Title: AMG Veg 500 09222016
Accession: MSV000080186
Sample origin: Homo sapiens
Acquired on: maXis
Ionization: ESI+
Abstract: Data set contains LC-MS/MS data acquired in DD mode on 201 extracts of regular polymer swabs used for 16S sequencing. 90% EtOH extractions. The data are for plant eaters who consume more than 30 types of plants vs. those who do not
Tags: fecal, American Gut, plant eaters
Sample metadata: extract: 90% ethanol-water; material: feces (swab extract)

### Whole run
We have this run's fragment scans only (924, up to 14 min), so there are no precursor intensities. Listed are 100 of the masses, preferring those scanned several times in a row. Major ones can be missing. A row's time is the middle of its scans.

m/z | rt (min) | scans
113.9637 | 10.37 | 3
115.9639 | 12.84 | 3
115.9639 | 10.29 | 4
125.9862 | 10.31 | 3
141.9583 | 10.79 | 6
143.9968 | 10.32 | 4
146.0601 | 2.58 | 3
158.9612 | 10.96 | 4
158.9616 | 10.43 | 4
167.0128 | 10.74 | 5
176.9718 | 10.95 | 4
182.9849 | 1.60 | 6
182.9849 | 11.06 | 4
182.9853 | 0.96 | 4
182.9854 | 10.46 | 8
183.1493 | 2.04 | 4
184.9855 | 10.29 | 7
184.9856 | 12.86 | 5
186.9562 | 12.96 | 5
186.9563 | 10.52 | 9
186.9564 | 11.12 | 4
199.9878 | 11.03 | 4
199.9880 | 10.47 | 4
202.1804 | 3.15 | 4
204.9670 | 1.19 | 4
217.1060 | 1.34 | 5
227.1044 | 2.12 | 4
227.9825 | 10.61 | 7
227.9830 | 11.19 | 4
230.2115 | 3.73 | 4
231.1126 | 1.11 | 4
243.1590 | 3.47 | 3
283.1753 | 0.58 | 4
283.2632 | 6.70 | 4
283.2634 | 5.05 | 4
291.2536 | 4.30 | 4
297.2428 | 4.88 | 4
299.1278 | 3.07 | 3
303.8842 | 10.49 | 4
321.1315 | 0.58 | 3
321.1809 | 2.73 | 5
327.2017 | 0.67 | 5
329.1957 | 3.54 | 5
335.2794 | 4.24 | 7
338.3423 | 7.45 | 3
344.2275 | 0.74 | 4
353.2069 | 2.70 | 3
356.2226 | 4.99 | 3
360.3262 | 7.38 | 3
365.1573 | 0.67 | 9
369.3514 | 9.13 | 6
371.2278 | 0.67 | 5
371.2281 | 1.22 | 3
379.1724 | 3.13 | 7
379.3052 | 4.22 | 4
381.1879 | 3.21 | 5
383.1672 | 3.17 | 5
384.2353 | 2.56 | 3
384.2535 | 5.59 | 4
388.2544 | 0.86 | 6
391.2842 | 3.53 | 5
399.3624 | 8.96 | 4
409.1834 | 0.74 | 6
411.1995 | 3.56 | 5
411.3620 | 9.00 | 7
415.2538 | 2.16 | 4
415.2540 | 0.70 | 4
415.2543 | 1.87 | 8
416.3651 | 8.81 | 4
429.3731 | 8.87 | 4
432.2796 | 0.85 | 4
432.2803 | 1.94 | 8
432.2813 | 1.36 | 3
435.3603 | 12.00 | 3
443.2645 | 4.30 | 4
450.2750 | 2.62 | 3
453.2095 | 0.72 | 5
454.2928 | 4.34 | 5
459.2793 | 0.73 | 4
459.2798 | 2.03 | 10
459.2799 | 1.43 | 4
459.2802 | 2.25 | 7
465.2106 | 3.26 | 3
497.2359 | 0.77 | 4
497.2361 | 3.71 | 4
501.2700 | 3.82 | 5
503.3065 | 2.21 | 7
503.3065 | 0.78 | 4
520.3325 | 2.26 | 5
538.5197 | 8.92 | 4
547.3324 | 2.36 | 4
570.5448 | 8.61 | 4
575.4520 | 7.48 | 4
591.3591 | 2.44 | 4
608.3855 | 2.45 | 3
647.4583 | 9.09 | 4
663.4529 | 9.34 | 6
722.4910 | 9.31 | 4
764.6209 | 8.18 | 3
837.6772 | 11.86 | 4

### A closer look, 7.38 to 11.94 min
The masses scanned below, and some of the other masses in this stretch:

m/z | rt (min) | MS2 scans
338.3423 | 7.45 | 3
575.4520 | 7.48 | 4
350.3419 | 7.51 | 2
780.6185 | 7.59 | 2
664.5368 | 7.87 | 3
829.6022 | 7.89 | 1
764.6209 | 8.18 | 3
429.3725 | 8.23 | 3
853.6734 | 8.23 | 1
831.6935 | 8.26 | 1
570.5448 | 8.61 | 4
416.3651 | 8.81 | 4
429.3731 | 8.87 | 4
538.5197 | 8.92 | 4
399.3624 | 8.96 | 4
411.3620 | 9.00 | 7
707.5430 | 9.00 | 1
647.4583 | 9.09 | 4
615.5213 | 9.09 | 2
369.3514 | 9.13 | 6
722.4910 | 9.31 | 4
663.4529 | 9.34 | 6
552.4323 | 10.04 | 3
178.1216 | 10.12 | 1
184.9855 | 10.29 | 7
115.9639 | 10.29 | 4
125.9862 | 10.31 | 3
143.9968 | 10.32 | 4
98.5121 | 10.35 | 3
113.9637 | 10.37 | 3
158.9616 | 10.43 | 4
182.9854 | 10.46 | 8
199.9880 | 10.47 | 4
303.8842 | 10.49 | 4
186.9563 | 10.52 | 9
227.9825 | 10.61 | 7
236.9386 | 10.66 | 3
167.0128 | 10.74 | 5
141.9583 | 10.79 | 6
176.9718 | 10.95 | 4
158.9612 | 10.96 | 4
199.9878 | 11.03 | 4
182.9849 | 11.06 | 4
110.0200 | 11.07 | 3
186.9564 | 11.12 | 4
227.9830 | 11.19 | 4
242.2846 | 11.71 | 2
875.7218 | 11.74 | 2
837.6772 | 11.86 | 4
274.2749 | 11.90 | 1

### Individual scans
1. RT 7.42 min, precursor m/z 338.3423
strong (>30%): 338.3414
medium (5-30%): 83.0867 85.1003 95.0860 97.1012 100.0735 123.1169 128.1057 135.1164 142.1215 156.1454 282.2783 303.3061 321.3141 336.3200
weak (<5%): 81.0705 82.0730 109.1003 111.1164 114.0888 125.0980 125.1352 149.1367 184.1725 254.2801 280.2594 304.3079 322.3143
Tentatively the lipid FA 22:1 amide (C22H43NO, [M+H]+).

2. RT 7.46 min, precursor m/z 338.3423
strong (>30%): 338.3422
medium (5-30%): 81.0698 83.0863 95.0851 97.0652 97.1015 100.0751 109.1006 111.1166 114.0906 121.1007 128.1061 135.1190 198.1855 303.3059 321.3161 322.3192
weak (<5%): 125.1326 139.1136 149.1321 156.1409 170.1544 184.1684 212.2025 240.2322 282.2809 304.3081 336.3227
Tentatively the lipid FA 22:1 amide (C22H43NO, [M+H]+). Estimated probability 0.50.
Assigned peaks:
81.0698: C6H9+
83.0863: C6H11+
95.0851: C7H11+
97.0652: C6H9O+
97.1015: C7H13+
100.0751: C5H10NO+
109.1006: C8H13+
111.1166: C8H15+
114.0906: C6H12NO+
121.1007: C9H13+
125.1326: C9H17+
128.1061: C7H14NO+
149.1321: C11H17+
170.1544: C10H20NO+
184.1684: C11H22NO+
198.1855: C12H24NO+
240.2322: C15H30NO+ loss of C7H14
303.3059: C22H39+ loss of H2O + NH3
321.3161: C22H41O+ loss of NH3
338.3422: C22H44NO+ precursor

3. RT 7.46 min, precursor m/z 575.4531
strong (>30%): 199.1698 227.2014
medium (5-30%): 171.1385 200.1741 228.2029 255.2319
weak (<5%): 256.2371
[M+H]+ of C32H62O8; probably CCCCCCCCCCCC(=O)OCCOCCOCCOCCOCCOC(=O)CCCCCCCCC or a near isomer. Estimated probability 0.71. Likely class: Glycerolipids.
Assigned peaks:
171.1385: C10H19O2+
199.1698: C12H23O2+
227.2014: C14H27O2+
255.2319: C16H31O2+

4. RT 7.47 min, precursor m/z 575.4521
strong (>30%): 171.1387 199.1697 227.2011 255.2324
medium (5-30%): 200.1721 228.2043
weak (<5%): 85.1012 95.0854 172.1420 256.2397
[M+H]+ of C32H62O8; probably CCCCCCCCCCCC(=O)OCCOCCOCCOCCOCCOC(=O)CCCCCCCCC or a near isomer. Estimated probability 0.71. Likely class: Glycerolipids.
Assigned peaks:
171.1387: C10H19O2+
199.1697: C12H23O2+
227.2011: C14H27O2+
255.2324: C16H31O2+

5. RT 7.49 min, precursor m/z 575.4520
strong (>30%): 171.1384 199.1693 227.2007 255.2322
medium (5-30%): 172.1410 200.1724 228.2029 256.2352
Tentative composition C32H63O8+. Estimated probability 0.64.
Possible structures for C32H62O8 [M+H]+ (probability):
CCCCCCCCCCCCCC(=O)OCCOCCOCCOCCOCCOC(=O)CCCCCCC (in silico), p=0.16
other, p=0.84
Assigned peaks:
171.1384: C10H19O2+
199.1693: C12H23O2+
227.2007: C14H27O2+
255.2322: C16H31O2+

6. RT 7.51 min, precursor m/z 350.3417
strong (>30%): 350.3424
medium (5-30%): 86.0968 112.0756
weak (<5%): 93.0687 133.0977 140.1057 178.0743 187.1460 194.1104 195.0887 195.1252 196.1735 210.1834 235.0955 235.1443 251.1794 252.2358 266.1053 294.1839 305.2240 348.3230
Tentative composition C23H44NO+.

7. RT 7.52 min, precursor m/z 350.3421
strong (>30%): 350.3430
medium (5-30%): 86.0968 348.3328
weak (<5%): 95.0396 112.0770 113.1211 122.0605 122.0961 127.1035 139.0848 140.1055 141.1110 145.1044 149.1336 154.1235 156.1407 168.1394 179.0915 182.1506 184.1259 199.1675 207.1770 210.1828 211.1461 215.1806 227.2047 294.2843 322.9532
Tentative composition C23H44NO+.

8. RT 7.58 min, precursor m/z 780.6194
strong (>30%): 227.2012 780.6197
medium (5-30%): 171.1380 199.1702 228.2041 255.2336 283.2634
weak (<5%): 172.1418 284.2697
Tentative composition C42H86NO11+. Estimated probability 0.57.
Possible structures for C42H82O11 [M+NH4]+ (probability):
CCCCCCCCCCCCCC(=O)OCCOCCOCCOCCOCCOCCOCCOCCOC(=O)CCCCCCCCCCC (in silico), p=0.14
other, p=0.86
Assigned peaks:
171.1380: C10H19O2+
227.2012: C14H27O2+
283.2634: C18H35O2+
780.6197: C42H86NO11+ precursor

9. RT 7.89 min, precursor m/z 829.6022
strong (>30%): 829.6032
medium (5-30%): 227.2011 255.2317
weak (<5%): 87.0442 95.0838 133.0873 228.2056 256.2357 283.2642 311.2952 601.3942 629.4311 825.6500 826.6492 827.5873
Likely formula C44H86O12 ([M+Na]+, ion C44H86NaO12+). Another ion of the same compound would help confirm this. Estimated probability 0.84.
Assigned peaks:
87.0442: C4H7O2+
227.2011: C14H27O2+
255.2317: C16H31O2+
283.2642: C18H35O2+
311.2952: C20H39O2+
601.3942: C30H58NaO10+
829.6032: C44H86NaO12+ precursor

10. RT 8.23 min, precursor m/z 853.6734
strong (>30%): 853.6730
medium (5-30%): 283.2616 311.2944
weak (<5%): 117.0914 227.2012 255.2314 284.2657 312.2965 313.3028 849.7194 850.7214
[M+Na]+ of C48H94O10; a weak lead is CCCCCCCCCCCCCCCCCC(=O)OCCOCCOCCOCCOCCOCCOCCOC(=O)CCCCCCCCCCCCCCC or something close to it. Another ion of the same compound would help confirm this. Estimated probability 0.69.
Assigned peaks:
117.0914: C6H13O2+
227.2012: C14H27O2+
255.2314: C16H31O2+
283.2616: C18H35O2+
311.2944: C20H39O2+
853.6730: C48H94NaO10+ precursor

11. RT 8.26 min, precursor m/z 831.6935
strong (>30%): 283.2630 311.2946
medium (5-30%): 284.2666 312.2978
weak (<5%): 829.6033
Appears at about the same time as scan 10, and together they fit one molecule, C48H94O10, as [M+Na]+ there and [M+H]+ here. So this ion is probably C48H95O10+.
Assigned peaks:
283.2630: C18H35O2+
311.2946: C20H39O2+

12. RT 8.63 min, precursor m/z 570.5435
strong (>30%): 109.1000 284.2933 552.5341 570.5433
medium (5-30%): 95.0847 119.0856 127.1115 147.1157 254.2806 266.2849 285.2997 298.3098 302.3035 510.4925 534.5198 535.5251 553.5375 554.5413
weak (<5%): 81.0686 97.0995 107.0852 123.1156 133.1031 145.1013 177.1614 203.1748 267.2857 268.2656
Tentatively the lipid Cer 35:0;O3 (C35H71NO4, [M+H]+). Estimated probability 0.51.
Assigned peaks:
95.0847: C7H11+
107.0852: C8H11+
109.1000: C8H13+
119.0856: C9H11+
127.1115: C8H15O+
147.1157: C11H15+
266.2849: C18H36N+
284.2933: C18H38NO+
298.3098: C19H40NO+
302.3035: C18H40NO2+
552.5341: C35H70NO3+ loss of H2O
570.5433: C35H72NO4+ precursor

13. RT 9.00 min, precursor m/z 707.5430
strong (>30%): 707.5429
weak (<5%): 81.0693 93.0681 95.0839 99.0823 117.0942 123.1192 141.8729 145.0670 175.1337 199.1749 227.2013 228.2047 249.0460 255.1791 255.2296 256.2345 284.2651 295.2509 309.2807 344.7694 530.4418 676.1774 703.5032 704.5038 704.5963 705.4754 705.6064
Fragments with one fitting formula: 81.0693 C6H9+.

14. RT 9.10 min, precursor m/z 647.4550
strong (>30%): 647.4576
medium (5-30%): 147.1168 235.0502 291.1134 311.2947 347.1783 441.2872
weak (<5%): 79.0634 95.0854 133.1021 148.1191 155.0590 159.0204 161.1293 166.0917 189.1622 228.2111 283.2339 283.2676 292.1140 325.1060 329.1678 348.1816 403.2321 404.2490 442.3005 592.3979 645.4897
[M+H]+ of C42H63O3P; best candidate, uncertain: Irgafos 168, CC(C)(C)c1ccc(OP(Oc2ccc(C(C)(C)C)cc2C(C)(C)C)Oc2ccc(C(C)(C)C)cc2C(C)(C)C)c(C(C)(C)C)c1. Estimated probability 0.56. Likely class: Benzene and substituted derivatives.
Possible structures for C42H63O3P [M+H]+ (probability):
Irgafos 168, CC(C)(C)c1ccc(OP(Oc2ccc(C(C)(C)C)cc2C(C)(C)C)Oc2ccc(C(C)(C)C)cc2C(C)(C)C)c(C(C)(C)C)c1, p=0.56
tris(3,5-ditert-butylphenyl) phosphite, CC(C)(C)c1cc(OP(Oc2cc(C(C)(C)C)cc(C(C)(C)C)c2)Oc2cc(C(C)(C)C)cc(C(C)(C)C)c2)cc(C(C)(C)C)c1, p=0.04
other, p=0.40
Assigned peaks:
95.0854: C7H11+
147.1168: C11H15+
159.0204: C6H8O3P+
235.0502: C12H12O3P+
291.1134: C16H20O3P+
647.4576: C42H64O3P+ precursor

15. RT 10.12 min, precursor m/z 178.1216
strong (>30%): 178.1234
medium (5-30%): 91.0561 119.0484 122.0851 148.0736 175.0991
Tentative composition C11H16NO+. A better scan would help confirm this.

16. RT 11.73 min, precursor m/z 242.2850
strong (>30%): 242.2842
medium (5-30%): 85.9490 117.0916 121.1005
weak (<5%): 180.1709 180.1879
Tentative composition C16H36N+.

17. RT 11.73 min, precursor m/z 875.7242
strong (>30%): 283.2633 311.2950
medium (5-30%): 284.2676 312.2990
Tentative composition C50H99O11+. Estimated probability 0.80.
Assigned peaks:
283.2633: C18H35O2+
311.2950: C20H39O2+

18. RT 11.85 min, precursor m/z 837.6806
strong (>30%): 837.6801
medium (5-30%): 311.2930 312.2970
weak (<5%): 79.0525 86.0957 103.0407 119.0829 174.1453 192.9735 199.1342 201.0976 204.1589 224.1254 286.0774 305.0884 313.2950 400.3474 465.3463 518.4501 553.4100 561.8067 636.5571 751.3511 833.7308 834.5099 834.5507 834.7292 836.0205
Fragments with one fitting formula: 86.0957 C5H12N+.

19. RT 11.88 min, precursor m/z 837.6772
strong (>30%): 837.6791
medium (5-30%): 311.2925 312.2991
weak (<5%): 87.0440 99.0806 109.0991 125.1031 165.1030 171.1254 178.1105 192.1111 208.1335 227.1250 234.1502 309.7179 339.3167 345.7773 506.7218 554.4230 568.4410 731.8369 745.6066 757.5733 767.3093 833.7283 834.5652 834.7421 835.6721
Fragments with one fitting formula: 99.0806 C6H11O+, 87.0440 C4H7O2+.

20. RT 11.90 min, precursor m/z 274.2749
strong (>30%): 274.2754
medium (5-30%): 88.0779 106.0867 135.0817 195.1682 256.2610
The ion is C16H36NO2+.

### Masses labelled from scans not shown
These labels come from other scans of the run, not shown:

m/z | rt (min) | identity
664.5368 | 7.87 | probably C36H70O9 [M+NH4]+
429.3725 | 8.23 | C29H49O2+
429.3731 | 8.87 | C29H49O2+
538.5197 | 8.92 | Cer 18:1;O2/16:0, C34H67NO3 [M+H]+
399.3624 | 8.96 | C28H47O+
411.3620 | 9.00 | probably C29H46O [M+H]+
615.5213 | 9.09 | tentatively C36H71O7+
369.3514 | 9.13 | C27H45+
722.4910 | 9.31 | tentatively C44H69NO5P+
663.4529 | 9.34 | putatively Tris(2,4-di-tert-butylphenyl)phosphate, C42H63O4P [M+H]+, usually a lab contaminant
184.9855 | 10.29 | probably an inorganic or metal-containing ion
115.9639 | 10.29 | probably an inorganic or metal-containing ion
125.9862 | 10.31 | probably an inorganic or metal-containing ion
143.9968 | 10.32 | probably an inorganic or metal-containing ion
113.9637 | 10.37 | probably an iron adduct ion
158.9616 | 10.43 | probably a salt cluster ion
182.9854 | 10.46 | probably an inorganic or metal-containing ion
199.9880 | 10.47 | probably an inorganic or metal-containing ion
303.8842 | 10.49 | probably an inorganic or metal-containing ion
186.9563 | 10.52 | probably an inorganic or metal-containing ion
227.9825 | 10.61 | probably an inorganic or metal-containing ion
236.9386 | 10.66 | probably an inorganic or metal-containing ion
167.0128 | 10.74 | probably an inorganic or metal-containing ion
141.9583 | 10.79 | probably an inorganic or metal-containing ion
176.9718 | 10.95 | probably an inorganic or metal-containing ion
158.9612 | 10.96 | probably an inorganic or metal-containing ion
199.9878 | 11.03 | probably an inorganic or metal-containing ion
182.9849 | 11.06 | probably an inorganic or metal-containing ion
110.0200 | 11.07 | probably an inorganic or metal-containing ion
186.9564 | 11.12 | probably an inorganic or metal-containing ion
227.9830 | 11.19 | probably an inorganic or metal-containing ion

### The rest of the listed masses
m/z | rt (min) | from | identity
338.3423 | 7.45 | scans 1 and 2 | tentatively FA 22:1 amide, C22H43NO [M+H]+, usually a lab contaminant
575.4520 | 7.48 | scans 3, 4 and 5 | likely CCCCCCCCCCCC(=O)OCCOCCOCCOCCOCCOC(=O)CCCCCCCCC or an isomer, C32H62O8 [M+H]+, usually a lab contaminant
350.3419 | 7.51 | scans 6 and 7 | tentatively C23H44NO+
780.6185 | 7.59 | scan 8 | tentatively C42H86NO11+
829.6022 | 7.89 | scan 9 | probably C44H86O12 [M+Na]+
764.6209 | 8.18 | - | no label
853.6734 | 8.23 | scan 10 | tentatively CCCCCCCCCCCCCCCCCC(=O)OCCOCCOCCOCCOCCOCCOCCOC(=O)CCCCCCCCCCCCCCC or an isomer, C48H94O10 [M+Na]+, usually a lab contaminant
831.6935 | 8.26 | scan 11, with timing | probably [M+H]+ of the molecule that gives 853.6734 (C48H94O10), usually a lab contaminant
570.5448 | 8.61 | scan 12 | tentatively Cer 35:0;O3, C35H71NO4 [M+H]+
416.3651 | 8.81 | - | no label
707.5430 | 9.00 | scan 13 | no label
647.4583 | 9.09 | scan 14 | tentatively Irgafos 168, C42H63O3P [M+H]+, usually a lab contaminant
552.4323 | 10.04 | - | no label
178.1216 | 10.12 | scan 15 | tentatively C11H16NO+
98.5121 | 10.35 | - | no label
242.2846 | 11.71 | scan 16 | tentatively C16H36N+
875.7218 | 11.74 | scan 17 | tentatively C50H99O11+
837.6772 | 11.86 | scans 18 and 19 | no label
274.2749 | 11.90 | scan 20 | probably C16H36NO2+

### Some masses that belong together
- At 8.23 min, 2 masses probably come from one molecule, tentatively CCCCCCCCCCCCCCCCCC(=O)OCCOCCOCCOCCOCCOCCOCCOC(=O)CCCCCCCCCCCCCCC or an isomer (C48H94O10), usually a lab contaminant: 853.6734 [M+Na]+ and 831.6935 [M+H]+.